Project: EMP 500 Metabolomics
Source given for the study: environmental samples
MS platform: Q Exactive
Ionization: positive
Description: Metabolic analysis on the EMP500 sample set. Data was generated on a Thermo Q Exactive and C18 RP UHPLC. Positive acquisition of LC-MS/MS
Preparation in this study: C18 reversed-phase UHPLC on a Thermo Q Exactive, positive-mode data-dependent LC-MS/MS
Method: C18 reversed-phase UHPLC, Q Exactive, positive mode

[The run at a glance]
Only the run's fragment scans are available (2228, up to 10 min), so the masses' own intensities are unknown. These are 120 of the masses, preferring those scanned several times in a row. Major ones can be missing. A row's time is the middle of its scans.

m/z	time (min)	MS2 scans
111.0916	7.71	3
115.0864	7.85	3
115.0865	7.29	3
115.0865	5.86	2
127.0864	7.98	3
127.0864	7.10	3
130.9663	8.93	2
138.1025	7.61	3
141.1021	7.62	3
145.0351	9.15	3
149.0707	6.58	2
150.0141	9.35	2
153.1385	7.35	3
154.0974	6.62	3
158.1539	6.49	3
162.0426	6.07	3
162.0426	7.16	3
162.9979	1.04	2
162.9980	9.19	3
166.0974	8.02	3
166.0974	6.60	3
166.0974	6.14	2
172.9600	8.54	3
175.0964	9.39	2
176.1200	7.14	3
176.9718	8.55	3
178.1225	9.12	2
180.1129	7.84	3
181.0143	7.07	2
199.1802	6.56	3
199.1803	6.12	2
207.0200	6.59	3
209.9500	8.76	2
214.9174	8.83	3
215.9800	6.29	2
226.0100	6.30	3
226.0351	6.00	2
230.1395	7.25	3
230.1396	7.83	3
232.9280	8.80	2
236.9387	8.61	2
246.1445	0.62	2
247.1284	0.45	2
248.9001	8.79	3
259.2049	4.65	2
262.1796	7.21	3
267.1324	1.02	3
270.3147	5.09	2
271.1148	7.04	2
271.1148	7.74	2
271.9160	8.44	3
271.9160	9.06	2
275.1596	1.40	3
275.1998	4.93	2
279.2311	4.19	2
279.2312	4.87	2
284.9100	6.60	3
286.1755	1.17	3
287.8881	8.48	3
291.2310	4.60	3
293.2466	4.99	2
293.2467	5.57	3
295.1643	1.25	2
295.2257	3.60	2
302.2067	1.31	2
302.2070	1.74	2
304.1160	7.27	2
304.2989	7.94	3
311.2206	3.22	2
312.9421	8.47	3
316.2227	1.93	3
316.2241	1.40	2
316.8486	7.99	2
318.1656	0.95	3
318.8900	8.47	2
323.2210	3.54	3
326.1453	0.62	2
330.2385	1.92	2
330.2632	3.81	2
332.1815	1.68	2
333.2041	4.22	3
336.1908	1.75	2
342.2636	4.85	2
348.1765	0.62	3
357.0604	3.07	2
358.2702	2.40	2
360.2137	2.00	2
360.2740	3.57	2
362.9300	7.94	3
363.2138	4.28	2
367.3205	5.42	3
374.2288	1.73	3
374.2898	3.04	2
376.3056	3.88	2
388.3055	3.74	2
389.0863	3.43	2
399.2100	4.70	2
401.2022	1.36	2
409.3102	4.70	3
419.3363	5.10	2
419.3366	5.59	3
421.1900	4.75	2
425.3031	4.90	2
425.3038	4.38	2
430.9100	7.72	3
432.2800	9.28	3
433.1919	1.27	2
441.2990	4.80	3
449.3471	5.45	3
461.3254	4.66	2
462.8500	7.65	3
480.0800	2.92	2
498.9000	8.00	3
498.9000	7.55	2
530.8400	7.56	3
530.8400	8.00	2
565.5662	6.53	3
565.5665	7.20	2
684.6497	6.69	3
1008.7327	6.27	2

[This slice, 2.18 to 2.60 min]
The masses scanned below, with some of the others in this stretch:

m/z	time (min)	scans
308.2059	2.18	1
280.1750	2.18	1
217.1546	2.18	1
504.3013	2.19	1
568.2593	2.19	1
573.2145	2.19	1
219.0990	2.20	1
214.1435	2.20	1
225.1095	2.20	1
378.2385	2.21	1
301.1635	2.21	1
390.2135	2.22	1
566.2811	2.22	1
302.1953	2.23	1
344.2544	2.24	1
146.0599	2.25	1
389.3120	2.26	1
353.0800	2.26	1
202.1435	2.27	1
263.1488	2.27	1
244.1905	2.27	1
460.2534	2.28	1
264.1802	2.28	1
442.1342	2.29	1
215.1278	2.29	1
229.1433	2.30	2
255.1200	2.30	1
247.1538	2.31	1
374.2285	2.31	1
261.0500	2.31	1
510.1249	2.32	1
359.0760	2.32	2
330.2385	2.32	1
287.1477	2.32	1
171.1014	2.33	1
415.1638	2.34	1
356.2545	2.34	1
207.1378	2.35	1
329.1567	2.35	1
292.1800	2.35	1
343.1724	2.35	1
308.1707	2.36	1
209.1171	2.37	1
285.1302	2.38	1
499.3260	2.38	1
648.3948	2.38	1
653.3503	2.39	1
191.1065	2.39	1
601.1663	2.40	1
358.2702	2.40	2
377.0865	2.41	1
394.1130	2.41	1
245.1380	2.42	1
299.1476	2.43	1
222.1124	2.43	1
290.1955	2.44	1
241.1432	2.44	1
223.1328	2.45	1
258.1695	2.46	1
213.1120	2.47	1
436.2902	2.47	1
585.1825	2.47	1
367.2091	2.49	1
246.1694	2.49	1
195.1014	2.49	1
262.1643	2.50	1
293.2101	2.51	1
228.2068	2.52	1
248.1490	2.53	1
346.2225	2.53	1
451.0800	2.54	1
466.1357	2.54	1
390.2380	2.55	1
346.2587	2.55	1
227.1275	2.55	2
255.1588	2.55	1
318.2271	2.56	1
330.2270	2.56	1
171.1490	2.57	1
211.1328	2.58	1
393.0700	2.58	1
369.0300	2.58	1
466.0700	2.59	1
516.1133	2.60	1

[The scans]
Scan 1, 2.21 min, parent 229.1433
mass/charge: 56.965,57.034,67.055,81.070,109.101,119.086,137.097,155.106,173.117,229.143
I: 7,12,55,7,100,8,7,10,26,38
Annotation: Ion C12H21O4+, likely [M+H]+ of C12H20O4; structure open. (p = 0.95).
Peak assignments:
- 57.034 C3H5O+ (loss of C9H16O3)
- 67.055 C5H7+ (loss of C7H14O4)
- 81.070 C6H9+ (loss of C6H12O4)
- 109.101 C8H13+ (loss of C4H8O4)
- 119.086 C9H11+
- 137.097 C9H13O+ (loss of C3H8O3)
- 155.106 C9H15O2+ (loss of C3H6O2)
- 173.117 C9H17O3+ (loss of C3H4O)
- 229.143 C12H21O4+ (precursor)

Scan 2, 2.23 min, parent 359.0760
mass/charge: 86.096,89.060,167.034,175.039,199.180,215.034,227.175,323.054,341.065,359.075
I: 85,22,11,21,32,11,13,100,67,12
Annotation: Precursor loses H2O to 341.065, 2 H2O to 323.054. By mass alone: 89.060 C4H9O2+, 86.096 C5H12N+. Often a marker: 89.060 (polyethylene glycol unit), 86.096 (leucine or isoleucine immonium); isomers are possible. No confident formula. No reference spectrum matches.

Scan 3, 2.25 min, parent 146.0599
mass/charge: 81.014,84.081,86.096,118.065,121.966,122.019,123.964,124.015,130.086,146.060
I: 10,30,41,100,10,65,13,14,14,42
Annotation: Composition C9H8NO+; not identified further. Much of the strong signal is not assigned to this ion.

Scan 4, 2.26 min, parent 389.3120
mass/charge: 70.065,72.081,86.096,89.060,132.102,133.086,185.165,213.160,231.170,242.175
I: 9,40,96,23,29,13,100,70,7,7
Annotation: By mass alone: 133.086 C6H13O3+, 132.102 C6H14NO2+, 89.060 C4H9O2+, 86.096 C5H12N+, 72.081 C4H10N+, 70.065 C4H8N+. Often a marker: 89.060 (polyethylene glycol unit), 86.096 (leucine or isoleucine immonium); isomers are possible. No confident formula. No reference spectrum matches.

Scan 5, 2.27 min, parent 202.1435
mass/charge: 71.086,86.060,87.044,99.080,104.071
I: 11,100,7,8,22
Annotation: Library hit: GABA-C6:0; C10H19NO3; [M+H]+; CCCCCC(=O)NCCCC(=O)O.
Peak assignments:
- 86.060 C4H8NO+ (loss of C6H12O2)
- 87.044 C4H7O2+ from *CCCC(=O)O
- 99.080 C6H11O+ from *C(=O)CCCCC
- 104.071 C4H10NO2+ from *NCCCC(=O)O

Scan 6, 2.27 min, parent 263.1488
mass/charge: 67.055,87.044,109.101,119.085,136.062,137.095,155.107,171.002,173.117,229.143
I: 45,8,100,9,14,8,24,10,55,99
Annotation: Ion C12H23O6+, likely [M+H]+ of C12H22O6; structure open. (p = 0.96).
Peak assignments:
- 67.055 C5H7+ (loss of C7H16O6)
- 87.044 C4H7O2+ (loss of C8H16O4)
- 109.101 C8H13+ (loss of C4H10O6)
- 119.085 C9H11+
- 137.095 C9H13O+
- 155.107 C9H15O2+ (loss of C3H8O4)
- 173.117 C9H17O3+ (loss of C3H6O3)

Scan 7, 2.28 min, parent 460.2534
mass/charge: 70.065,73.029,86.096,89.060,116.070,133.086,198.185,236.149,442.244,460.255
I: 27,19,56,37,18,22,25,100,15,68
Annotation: Precursor ion composition C22H38NO9+; no structure assigned.
Peak assignments:
- 70.065 C4H8N+
- 73.029 C3H5O2+
- 86.096 C5H12N+
- 89.060 C4H9O2+
- 116.070 C5H10NO2+
- 133.086 C6H13O3+
- 198.185 C12H24NO+
- 236.149 C10H22NO5+
- 442.244 C22H36NO8+ (loss of H2O)
- 460.255 C22H38NO9+ (precursor)

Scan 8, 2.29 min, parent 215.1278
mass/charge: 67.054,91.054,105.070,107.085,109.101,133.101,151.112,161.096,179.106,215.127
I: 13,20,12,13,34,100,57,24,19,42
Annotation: Tentatively the lipid FA 11:2;O2 (C11H18O4, [M+H]+). (p = 0.64).
Peak assignments:
- 67.054 C5H7+ (loss of C6H12O4)
- 91.054 C7H7+
- 105.070 C8H9+
- 107.085 C8H11+ (loss of C3H8O4)
- 109.101 C8H13+ (loss of C3H6O4)
- 133.101 C10H13+
- 151.112 C10H15O+ (loss of CH2O2 + H2O)
- 161.096 C11H13O+ (loss of 3 H2O)
- 179.106 C11H15O2+ (loss of 2 H2O)
- 215.127 C11H19O4+ (precursor)

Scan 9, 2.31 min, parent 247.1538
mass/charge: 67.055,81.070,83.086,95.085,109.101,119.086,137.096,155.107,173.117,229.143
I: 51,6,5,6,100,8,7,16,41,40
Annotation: Tentatively the lipid MG 9:1;O (C12H22O5, [M+H]+). (p = 0.61).
Peak assignments:
- 67.055 C5H7+ (loss of C7H16O5)
- 81.070 C6H9+ (loss of C6H14O5)
- 83.086 C6H11+ (loss of C6H12O5)
- 95.085 C7H11+ (loss of C5H12O5)
- 109.101 C8H13+ (loss of C4H10O5)
- 119.086 C9H11+
- 137.096 C9H13O+
- 155.107 C9H15O2+ (loss of C3H8O3)
- 173.117 C9H17O3+ (loss of C3H6O2)
- 229.143 C12H21O4+ (loss of H2O)

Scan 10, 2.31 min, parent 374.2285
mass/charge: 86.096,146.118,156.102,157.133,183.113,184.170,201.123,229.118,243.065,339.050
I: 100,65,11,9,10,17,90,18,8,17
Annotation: Ion C17H32N3O6+, likely [M+H]+ of C17H31N3O6; structure open. (p = 0.96). Class: Polypeptides.
Peak assignments:
- 86.096 C5H12N+
- 146.118 C7H16NO2+
- 156.102 C8H14NO2+
- 157.133 C8H17N2O+
- 183.113 C9H15N2O2+ (loss of C8H17NO4)
- 184.170 C11H22NO+ (loss of C6H10N2O5)
- 201.123 C9H17N2O3+ (loss of C8H15NO3)
- 229.118 C10H17N2O4+ (loss of C7H15NO2)

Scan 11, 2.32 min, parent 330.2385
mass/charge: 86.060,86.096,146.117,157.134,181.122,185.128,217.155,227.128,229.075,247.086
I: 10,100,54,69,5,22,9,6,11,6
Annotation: Ion C16H32N3O4+, likely [M+H]+ of C16H31N3O4; structure open. (p = 0.96). Class: Polypeptides.
Peak assignments:
- 86.060 C4H8NO+
- 86.096 C5H12N+
- 146.117 C7H16NO2+ (loss of C9H16N2O2)
- 157.134 C8H17N2O+ (loss of C8H15NO3)
- 181.122 C11H17O2+ (loss of C5H15N3O2)
- 185.128 C9H17N2O2+ (loss of C7H15NO2)
- 217.155 C10H21N2O3+ (loss of C6H11NO)
- 227.128 C12H19O4+ (loss of C4H13N3)

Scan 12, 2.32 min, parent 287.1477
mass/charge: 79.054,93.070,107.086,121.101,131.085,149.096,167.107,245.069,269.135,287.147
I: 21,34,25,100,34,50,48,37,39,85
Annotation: Best ion formula, uncertain: C14H23O6+. This ion alone may not settle the call. (p = 0.85).
Peak assignments:
- 79.054 C6H7+
- 93.070 C7H9+ (loss of C7H14O6)
- 107.086 C8H11+ (loss of C6H12O6)
- 121.101 C9H13+ (loss of C5H10O6)
- 131.085 C10H11+
- 149.096 C10H13O+ (loss of C4H10O5)
- 167.107 C10H15O2+ (loss of C4H8O4)
- 287.147 C14H23O6+ (precursor)

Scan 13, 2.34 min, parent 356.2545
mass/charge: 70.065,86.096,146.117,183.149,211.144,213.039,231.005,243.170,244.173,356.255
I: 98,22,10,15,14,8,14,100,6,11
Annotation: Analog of diprotin A (CCC(C)C(N)C(=O)N1CCCC1C(=O)NC(C(=O)O)C(C)CC); mass difference +14.0157, +CH2. Likely C18H33N3O4, observed as [M+H]+. Likely change: one more CH2 (methylated form or homolog).
Peak assignments:
- 70.065 C4H8N+
- 86.096 C5H12N+
- 146.117 C7H16NO2+
- 183.149 C10H19N2O+ (loss of C8H15NO3)
- 211.144 C11H19N2O2+ (loss of C7H15NO2)
- 243.170 C12H23N2O3+ (loss of C6H11NO)
- 356.255 C18H34N3O4+ (precursor)

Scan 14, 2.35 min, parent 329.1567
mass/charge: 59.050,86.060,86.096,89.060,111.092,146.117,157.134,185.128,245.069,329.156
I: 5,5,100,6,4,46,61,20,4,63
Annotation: Formula candidates: C12H21N6O5+ 0.68. The first would be C12H20N6O5 as [M+H]+. Under C12H21N6O5+: peaks explained: 185.128 C9H17N2O2+, 157.134 C8H17N2O+, 146.117 C7H16NO2+, 111.092 C6H11N2+, 89.060 C4H9O2+, 86.096 C5H12N+, 86.060 C4H8NO+, 59.050 C3H7O+. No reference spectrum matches.

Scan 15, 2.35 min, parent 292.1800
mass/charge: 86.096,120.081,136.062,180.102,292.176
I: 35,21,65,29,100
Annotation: By mass alone: 120.081 C8H10N+, 86.096 C5H12N+. Often a marker: 120.081 (phenylalanine immonium), 86.096 (leucine or isoleucine immonium); isomers are possible. No confident formula. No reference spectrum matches.

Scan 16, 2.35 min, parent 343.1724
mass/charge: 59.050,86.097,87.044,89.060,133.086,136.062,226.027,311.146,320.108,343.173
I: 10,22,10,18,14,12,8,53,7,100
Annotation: Precursor loses CH4O to 311.146. By mass alone: 133.086 C6H13O3+, 89.060 C4H9O2+, 87.044 C4H7O2+, 86.097 C5H12N+, 59.050 C3H7O+. Often a marker: 133.086 (polyethylene glycol unit), 89.060 (polyethylene glycol unit), 86.097 (leucine or isoleucine immonium); isomers are possible. No confident formula. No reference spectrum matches.

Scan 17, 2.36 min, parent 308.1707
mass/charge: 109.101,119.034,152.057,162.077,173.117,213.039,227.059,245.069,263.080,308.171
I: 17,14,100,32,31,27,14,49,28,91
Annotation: Best ion formula, uncertain: C13H26NO7+. The call may need more than this one scan.

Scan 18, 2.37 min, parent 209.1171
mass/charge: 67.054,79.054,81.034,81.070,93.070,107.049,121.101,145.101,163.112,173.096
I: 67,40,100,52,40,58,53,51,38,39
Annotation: Composition C12H17O3+; not identified further. (p = 1.00).
Peak assignments:
- 67.054 C5H7+ (loss of C7H10O3)
- 79.054 C6H7+ (loss of C6H10O3)
- 81.034 C5H5O+ (loss of C7H12O2)
- 81.070 C6H9+ (loss of C6H8O3)
- 93.070 C7H9+ (loss of C5H8O3)
- 107.049 C7H7O+ (loss of C5H10O2)
- 121.101 C9H13+ (loss of C3H4O3)
- 145.101 C11H13+ (loss of CH2O2 + H2O)
- 163.112 C11H15O+ (loss of CH2O2)
- 173.096 C12H13O+ (loss of 2 H2O)

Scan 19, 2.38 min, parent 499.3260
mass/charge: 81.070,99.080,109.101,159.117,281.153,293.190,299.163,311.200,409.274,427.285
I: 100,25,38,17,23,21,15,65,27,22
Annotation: Ion C27H47O8+, likely [M+H]+ of C27H46O8; structure open. (p = 0.94).
Peak assignments:
- 81.070 C6H9+
- 99.080 C6H11O+
- 109.101 C8H13+
- 159.117 C12H15+
- 409.274 C27H37O3+
- 427.285 C27H39O4+

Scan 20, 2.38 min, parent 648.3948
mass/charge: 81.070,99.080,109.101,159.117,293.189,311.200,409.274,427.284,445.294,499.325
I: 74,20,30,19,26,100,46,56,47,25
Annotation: Best ion formula, uncertain: C32H58NO12+. (p = 0.59).
Peak assignments:
- 81.070 C6H9+
- 99.080 C6H11O+
- 109.101 C8H13+
- 159.117 C12H15+
- 293.189 C21H25O+
- 311.200 C21H27O2+
- 499.325 C27H47O8+ (loss of C5H11NO4)

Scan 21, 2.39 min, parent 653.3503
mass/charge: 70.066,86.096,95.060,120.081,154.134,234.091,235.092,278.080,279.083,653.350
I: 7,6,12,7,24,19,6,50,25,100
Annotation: By mass alone: 154.134 C8H16N3+, 120.081 C8H10N+, 95.060 C5H7N2+, 86.096 C5H12N+, 70.066 C4H8N+. No confident formula. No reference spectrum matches.

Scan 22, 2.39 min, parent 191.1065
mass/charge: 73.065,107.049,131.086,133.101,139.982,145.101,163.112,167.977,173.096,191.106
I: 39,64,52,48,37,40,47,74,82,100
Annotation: Composition C12H15O2+; not identified further. (p = 1.00).
Peak assignments:
- 73.065 C4H9O+ (loss of C8H6O)
- 107.049 C7H7O+ (loss of C5H8O)
- 131.086 C10H11+ (loss of C2H4O2)
- 133.101 C10H13+ (loss of C2H2O2)
- 145.101 C11H13+ (loss of CH2O2)
- 163.112 C11H15O+ (loss of CO)
- 173.096 C12H13O+ (loss of H2O)
- 191.106 C12H15O2+ (precursor)

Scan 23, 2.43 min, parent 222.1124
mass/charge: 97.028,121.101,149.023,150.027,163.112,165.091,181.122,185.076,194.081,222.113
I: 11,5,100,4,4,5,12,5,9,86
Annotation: Composition C12H16NO3+; not identified further. (p = 0.92).
Peak assignments:
- 97.028 C5H5O2+ (loss of C7H11NO)
- 121.101 C9H13+ (loss of C3H3NO3)
- 149.023 C8H5O3+ (loss of C4H11N)
- 163.112 C11H15O+ (loss of CHNO2)
- 165.091 C10H13O2+ (loss of C2H3NO)
- 194.081 C10H12NO3+ (loss of C2H4)
- 222.113 C12H16NO3+ (precursor)

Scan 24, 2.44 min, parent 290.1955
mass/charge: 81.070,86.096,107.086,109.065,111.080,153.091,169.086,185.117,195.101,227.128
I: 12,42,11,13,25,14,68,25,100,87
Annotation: Composition C14H28NO5+; not identified further. (p = 0.99).
Peak assignments:
- 81.070 C6H9+
- 107.086 C8H11+
- 109.065 C7H9O+
- 111.080 C7H11O+ (loss of C7H17NO4)
- 153.091 C9H13O2+
- 185.117 C10H17O3+ (loss of C4H11NO2)
- 195.101 C11H15O3+
- 227.128 C12H19O4+

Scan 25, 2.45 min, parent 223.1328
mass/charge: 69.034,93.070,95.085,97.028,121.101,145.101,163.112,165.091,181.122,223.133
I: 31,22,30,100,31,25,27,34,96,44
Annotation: Composition C13H19O3+; not identified further. (p = 0.99).
Peak assignments:
- 69.034 C4H5O+ (loss of C9H14O2)
- 93.070 C7H9+ (loss of C6H10O3)
- 95.085 C7H11+ (loss of C6H8O3)
- 97.028 C5H5O2+ (loss of C8H14O)
- 121.101 C9H13+ (loss of C4H6O3)
- 145.101 C11H13+ (loss of C2H6O3)
- 163.112 C11H15O+ (loss of C2H4O2)
- 165.091 C10H13O2+ (loss of C3H6O)
- 181.122 C11H17O2+ (loss of C2H2O)
- 223.133 C13H19O3+ (precursor)

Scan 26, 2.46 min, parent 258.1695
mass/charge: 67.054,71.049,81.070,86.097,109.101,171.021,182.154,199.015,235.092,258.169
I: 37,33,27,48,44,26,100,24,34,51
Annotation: Composition C13H24NO4+; not identified further. This scan alone may not settle the call. (p = 0.94).
Peak assignments:
- 67.054 C5H7+ (loss of C8H17NO4)
- 71.049 C4H7O+ (loss of C9H17NO3)
- 81.070 C6H9+ (loss of C7H15NO4)
- 109.101 C8H13+ (loss of C5H11NO4)
- 182.154 C11H20NO+ (loss of C2H4O3)
- 258.169 C13H24NO4+ (precursor)

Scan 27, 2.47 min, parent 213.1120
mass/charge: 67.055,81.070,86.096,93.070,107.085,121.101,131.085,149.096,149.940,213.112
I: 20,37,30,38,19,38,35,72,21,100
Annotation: Precursor loses CH2O2 + H2O to 149.096, C5H8O4 to 81.070, C6H10O4 to 67.055. By mass alone: 149.096 C10H13O+, 121.101 C9H13+, 107.085 C8H11+, 93.070 C7H9+, 81.070 C6H9+, 67.055 C5H7+. No confident formula. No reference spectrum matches.

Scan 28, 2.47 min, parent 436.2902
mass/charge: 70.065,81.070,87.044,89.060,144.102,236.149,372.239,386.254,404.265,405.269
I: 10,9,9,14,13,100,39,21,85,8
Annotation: Precursor loses CH4O to 404.265. Formula candidates: C21H42NO8+ 0.77; C22H46NO3S2+ 0.08. Under C21H42NO8+: assigned product ions: 404.265 C20H38NO7+, 386.254 C20H36NO6+, 372.239 C19H34NO6+, 236.149 C10H22NO5+, 89.060 C4H9O2+, 87.044 C4H7O2+, 81.070 C6H9+. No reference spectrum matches.

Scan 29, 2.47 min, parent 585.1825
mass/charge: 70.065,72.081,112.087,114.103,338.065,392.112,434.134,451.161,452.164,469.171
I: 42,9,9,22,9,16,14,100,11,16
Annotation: By mass alone: 114.103 C5H12N3+, 112.087 C5H10N3+, 72.081 C4H10N+, 70.065 C4H8N+. Often a marker: 70.065 (proline immonium); isomers are possible. No confident formula. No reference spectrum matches.

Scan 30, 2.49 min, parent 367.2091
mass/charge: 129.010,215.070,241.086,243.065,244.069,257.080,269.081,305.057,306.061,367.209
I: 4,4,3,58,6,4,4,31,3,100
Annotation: Best ion formula, uncertain: C18H32NaO6+. This scan alone may not settle the call.

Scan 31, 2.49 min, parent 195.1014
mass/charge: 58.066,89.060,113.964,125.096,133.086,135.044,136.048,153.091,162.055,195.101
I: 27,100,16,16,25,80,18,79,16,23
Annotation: Ion C11H15O3+, likely [M+H]+ of C11H14O3; structure open. (p = 0.78).
Peak assignments:
- 125.096 C8H13O+ (loss of C3H2O2)
- 135.044 C8H7O2+ (loss of C3H8O)
- 153.091 C9H13O2+ (loss of C2H2O)
- 195.101 C11H15O3+ (precursor)

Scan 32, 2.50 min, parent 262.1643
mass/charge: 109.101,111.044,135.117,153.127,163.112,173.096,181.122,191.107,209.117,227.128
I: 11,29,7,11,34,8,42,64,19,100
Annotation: Ion C12H24NO5+, likely [M+NH4]+ of C12H20O5; structure open. (p = 0.99).
Peak assignments:
- 109.101 C8H13+ (loss of C4H11NO5)
- 111.044 C6H7O2+
- 135.117 C10H15+
- 153.127 C10H17O+ (loss of C2H7NO4)
- 163.112 C11H15O+
- 173.096 C12H13O+
- 181.122 C11H17O2+
- 191.107 C12H15O2+
- 209.117 C12H17O3+ (loss of 2 H2O + NH3)
- 227.128 C12H19O4+ (loss of H2O + NH3)

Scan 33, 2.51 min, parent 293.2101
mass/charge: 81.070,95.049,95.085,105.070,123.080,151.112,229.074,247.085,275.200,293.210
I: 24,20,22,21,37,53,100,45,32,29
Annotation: Composition C18H29O3+; not identified further. (p = 1.00).
Peak assignments:
- 81.070 C6H9+
- 95.049 C6H7O+ (loss of C12H22O2)
- 95.085 C7H11+ (loss of C11H18O3)
- 105.070 C8H9+ (loss of C10H20O3)
- 123.080 C8H11O+ (loss of C10H18O2)
- 151.112 C10H15O+ (loss of C8H14O2)
- 275.200 C18H27O2+ (loss of H2O)
- 293.210 C18H29O3+ (precursor)

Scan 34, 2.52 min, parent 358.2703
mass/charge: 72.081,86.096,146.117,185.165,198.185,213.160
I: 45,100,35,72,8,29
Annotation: Ion C18H36N3O4+, likely [M+H]+ of C18H35N3O4; structure open. (p = 0.99). Class: Polypeptides.
Peak assignments:
- 72.081 C4H10N+
- 86.096 C5H12N+
- 146.117 C7H16NO2+
- 185.165 C10H21N2O+ (loss of C8H15NO3)
- 198.185 C12H24NO+ (loss of C6H12N2O3)
- 213.160 C11H21N2O2+ (loss of C7H15NO2)

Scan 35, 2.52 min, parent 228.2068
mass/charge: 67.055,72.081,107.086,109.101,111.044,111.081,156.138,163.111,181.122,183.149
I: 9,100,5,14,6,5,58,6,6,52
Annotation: Composition C12H26N3O+; not identified further. This scan alone may not settle the call. (p = 0.94).
Peak assignments:
- 67.055 C5H7+ (loss of C7H19N3O)
- 72.081 C4H10N+ (loss of C8H16N2O)
- 107.086 C8H11+
- 109.101 C8H13+ (loss of C4H13N3O)
- 111.081 C7H11O+ (loss of C5H15N3)
- 156.138 C9H18NO+ (loss of C3H8N2)
- 183.149 C10H19N2O+ (loss of C2H7N)

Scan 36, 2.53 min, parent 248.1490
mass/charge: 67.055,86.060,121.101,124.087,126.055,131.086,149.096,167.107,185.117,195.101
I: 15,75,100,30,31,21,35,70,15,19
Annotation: Composition C11H22NO5+; not identified further. (p = 0.98).
Peak assignments:
- 67.055 C5H7+ (loss of C6H15NO5)
- 121.101 C9H13+
- 131.086 C10H11+
- 149.096 C10H13O+
- 167.107 C10H15O2+
- 185.117 C10H17O3+ (loss of CH5NO2)
- 195.101 C11H15O3+ (loss of 2 H2O + NH3)

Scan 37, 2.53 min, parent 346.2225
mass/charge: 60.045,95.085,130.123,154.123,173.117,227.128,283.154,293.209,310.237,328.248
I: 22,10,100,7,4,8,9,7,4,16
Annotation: Best ion formula, uncertain: C17H32NO6+. This scan alone may not settle the call. (p = 0.78).
Peak assignments:
- 95.085 C7H11+
- 154.123 C9H16NO+ (loss of C8H16O5)
- 173.117 C9H17O3+ (loss of C8H15NO3)
- 227.128 C12H19O4+ (loss of C5H13NO2)
- 283.154 C15H23O5+

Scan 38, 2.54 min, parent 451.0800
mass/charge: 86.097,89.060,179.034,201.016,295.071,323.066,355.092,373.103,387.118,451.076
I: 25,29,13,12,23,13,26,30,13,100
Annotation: By mass alone: 89.060 C4H9O2+, 86.097 C5H12N+. Often a marker: 89.060 (polyethylene glycol unit), 86.097 (leucine or isoleucine immonium); isomers are possible. Formula candidates: C19H19N2O9S+ 0.46. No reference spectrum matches.

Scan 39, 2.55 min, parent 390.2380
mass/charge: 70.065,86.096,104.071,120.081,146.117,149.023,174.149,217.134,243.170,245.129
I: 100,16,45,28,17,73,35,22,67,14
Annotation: Ion C21H32N3O4+, likely [M+H]+ of C21H31N3O4; structure open. (p = 0.95). Class: Polypeptides.
Peak assignments:
- 70.065 C4H8N+
- 86.096 C5H12N+
- 104.071 C4H10NO2+
- 120.081 C8H10N+
- 146.117 C7H16NO2+
- 149.023 C8H5O3+
- 174.149 C9H20NO2+
- 217.134 C13H17N2O+ (loss of C8H15NO3)
- 243.170 C12H23N2O3+ (loss of C9H9NO)
- 245.129 C14H17N2O2+ (loss of C7H15NO2)
Structure candidates for C21H31N3O4 [M+H]+, most likely first:
- COC(=O)C(CC(C)C)NC(=O)C1CCCN1C(=O)C(N)Cc1ccccc1 (in silico): 0.12
- CCC(C)C(NC(=O)C1CCCN1C(=O)C(N)Cc1ccccc1)C(=O)OC (in silico): 0.06
- other: 0.82

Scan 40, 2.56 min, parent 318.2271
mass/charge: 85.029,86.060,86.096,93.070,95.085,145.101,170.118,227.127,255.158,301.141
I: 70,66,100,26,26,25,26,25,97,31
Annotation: Best ion formula, uncertain: C16H32NO5+. (p = 0.61).
Peak assignments:
- 85.029 C4H5O2+
- 86.060 C4H8NO+
- 86.096 C5H12N+
- 93.070 C7H9+
- 95.085 C7H11+
- 145.101 C11H13+
- 170.118 C9H16NO2+ (loss of C7H16O3)
- 255.158 C14H23O4+

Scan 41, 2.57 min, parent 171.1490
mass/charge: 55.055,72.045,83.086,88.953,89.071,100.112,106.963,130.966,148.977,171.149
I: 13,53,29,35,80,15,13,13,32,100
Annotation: Ion C9H19N2O+, likely [M+H]+ of C9H18N2O; structure open. (p = 0.88).
Peak assignments:
- 55.055 C4H7+ (loss of C5H12N2O)
- 72.045 C3H6NO+ (loss of C6H13N)
- 83.086 C6H11+ (loss of C3H8N2O)
- 89.071 C3H9N2O+ (loss of C6H10)
- 100.112 C6H14N+ (loss of C3H5NO)
- 171.149 C9H19N2O+ (precursor)
Structure candidates for C9H18N2O [M+H]+, most likely first:
- 3-Cyclohexyl-1,1-dimethylurea, CN(C)C(=O)NC1CCCCC1: 0.32
- 1-Cyclohexyl-3-ethylurea, CCNC(=O)NC1CCCCC1: 0.04
- other: 0.64

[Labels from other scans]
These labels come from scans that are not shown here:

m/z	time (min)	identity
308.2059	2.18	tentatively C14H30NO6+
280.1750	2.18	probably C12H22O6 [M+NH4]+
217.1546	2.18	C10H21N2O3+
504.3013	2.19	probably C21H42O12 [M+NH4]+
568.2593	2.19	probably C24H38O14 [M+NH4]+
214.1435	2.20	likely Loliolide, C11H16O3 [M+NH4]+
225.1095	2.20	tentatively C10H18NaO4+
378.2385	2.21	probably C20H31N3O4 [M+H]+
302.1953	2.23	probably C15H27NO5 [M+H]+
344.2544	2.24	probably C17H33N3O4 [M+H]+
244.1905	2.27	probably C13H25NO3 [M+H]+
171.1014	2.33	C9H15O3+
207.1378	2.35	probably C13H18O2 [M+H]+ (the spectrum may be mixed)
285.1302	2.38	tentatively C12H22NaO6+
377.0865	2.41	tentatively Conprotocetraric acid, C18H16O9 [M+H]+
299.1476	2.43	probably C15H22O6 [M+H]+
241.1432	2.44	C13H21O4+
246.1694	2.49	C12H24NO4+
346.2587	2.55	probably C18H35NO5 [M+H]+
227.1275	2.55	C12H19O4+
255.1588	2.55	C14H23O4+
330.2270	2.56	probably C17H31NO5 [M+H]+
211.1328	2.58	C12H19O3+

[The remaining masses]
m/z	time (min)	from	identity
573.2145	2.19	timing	probably [M+Na]+ of the molecule that gives 568.2593 (C24H38O14)
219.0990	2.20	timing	probably [M+Na]+ of the molecule that gives 214.1435 (likely Loliolide)
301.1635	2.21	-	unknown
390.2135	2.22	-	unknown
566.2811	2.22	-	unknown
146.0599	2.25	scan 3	probably C9H8NO+ (the spectrum may be mixed)
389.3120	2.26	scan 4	unknown
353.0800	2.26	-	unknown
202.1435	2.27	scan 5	putatively GABA-C6:0, C10H19NO3 [M+H]+
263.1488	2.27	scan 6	probably C12H22O6 [M+H]+
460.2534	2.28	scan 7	C22H38NO9+
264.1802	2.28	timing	probably [M+NH4]+ of the molecule that gives 247.1538 (tentatively MG 9:1;O)
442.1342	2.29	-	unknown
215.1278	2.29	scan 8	tentatively FA 11:2;O2, C11H18O4 [M+H]+
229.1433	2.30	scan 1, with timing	probably [M+H-H2O]+ of the molecule that gives 247.1538 (tentatively MG 9:1;O)
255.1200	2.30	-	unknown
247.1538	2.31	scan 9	tentatively MG 9:1;O, C12H22O5 [M+H]+
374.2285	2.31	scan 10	probably C17H31N3O6 [M+H]+
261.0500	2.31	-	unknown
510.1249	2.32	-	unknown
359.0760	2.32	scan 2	unknown
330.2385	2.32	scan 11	probably C16H31N3O4 [M+H]+
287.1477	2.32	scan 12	tentatively C14H23O6+
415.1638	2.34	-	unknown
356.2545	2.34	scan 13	probably C18H33N3O4 [M+H]+
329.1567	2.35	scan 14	unknown
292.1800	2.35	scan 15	unknown
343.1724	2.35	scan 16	unknown
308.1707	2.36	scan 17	tentatively C13H26NO7+
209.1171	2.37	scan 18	C12H17O3+
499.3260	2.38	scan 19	probably C27H46O8 [M+H]+
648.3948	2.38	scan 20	tentatively C32H58NO12+
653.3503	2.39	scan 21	unknown
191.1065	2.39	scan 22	C12H15O2+
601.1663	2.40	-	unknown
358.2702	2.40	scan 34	probably C18H35N3O4 [M+H]+
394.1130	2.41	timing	probably [M+NH4]+ of the molecule that gives 377.0865 (tentatively Conprotocetraric acid)
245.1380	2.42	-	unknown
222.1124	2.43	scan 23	C12H16NO3+
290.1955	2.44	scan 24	C14H28NO5+
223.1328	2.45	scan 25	C13H19O3+
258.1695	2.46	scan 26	probably C13H24NO4+
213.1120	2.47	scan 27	unknown
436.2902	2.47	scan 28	unknown
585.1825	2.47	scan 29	unknown
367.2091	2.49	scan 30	tentatively C18H32NaO6+
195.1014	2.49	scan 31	probably C11H14O3 [M+H]+
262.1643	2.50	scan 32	probably C12H20O5 [M+NH4]+
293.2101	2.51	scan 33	C18H29O3+
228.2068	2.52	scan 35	probably C12H26N3O+
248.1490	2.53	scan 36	C11H22NO5+
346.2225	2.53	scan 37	tentatively C17H32NO6+
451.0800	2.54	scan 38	unknown
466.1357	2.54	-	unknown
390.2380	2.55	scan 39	probably C21H31N3O4 [M+H]+
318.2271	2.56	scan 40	tentatively C16H32NO5+
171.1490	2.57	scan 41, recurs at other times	probably C9H18N2O [M+H]+ (perhaps background, or a peak's tail)
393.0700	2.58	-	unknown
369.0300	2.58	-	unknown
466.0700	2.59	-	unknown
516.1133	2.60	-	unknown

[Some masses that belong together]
- At 2.19 min, 2 masses probably come from one molecule, C24H38O14: 568.2593 [M+NH4]+ and 573.2145 [M+Na]+.
- At 2.20 min, 2 masses probably come from one molecule, likely Loliolide (C11H16O3): 214.1435 [M+NH4]+ and 219.0990 [M+Na]+.
- At 2.31 min, 3 masses probably come from one molecule, tentatively MG 9:1;O (C12H22O5): 247.1538 [M+H]+, 264.1802 [M+NH4]+ and 229.1433 [M+H-H2O]+.
- At 2.41 min, 2 masses probably come from one molecule, tentatively Conprotocetraric acid (C18H16O9): 377.0865 [M+H]+ and 394.1130 [M+NH4]+.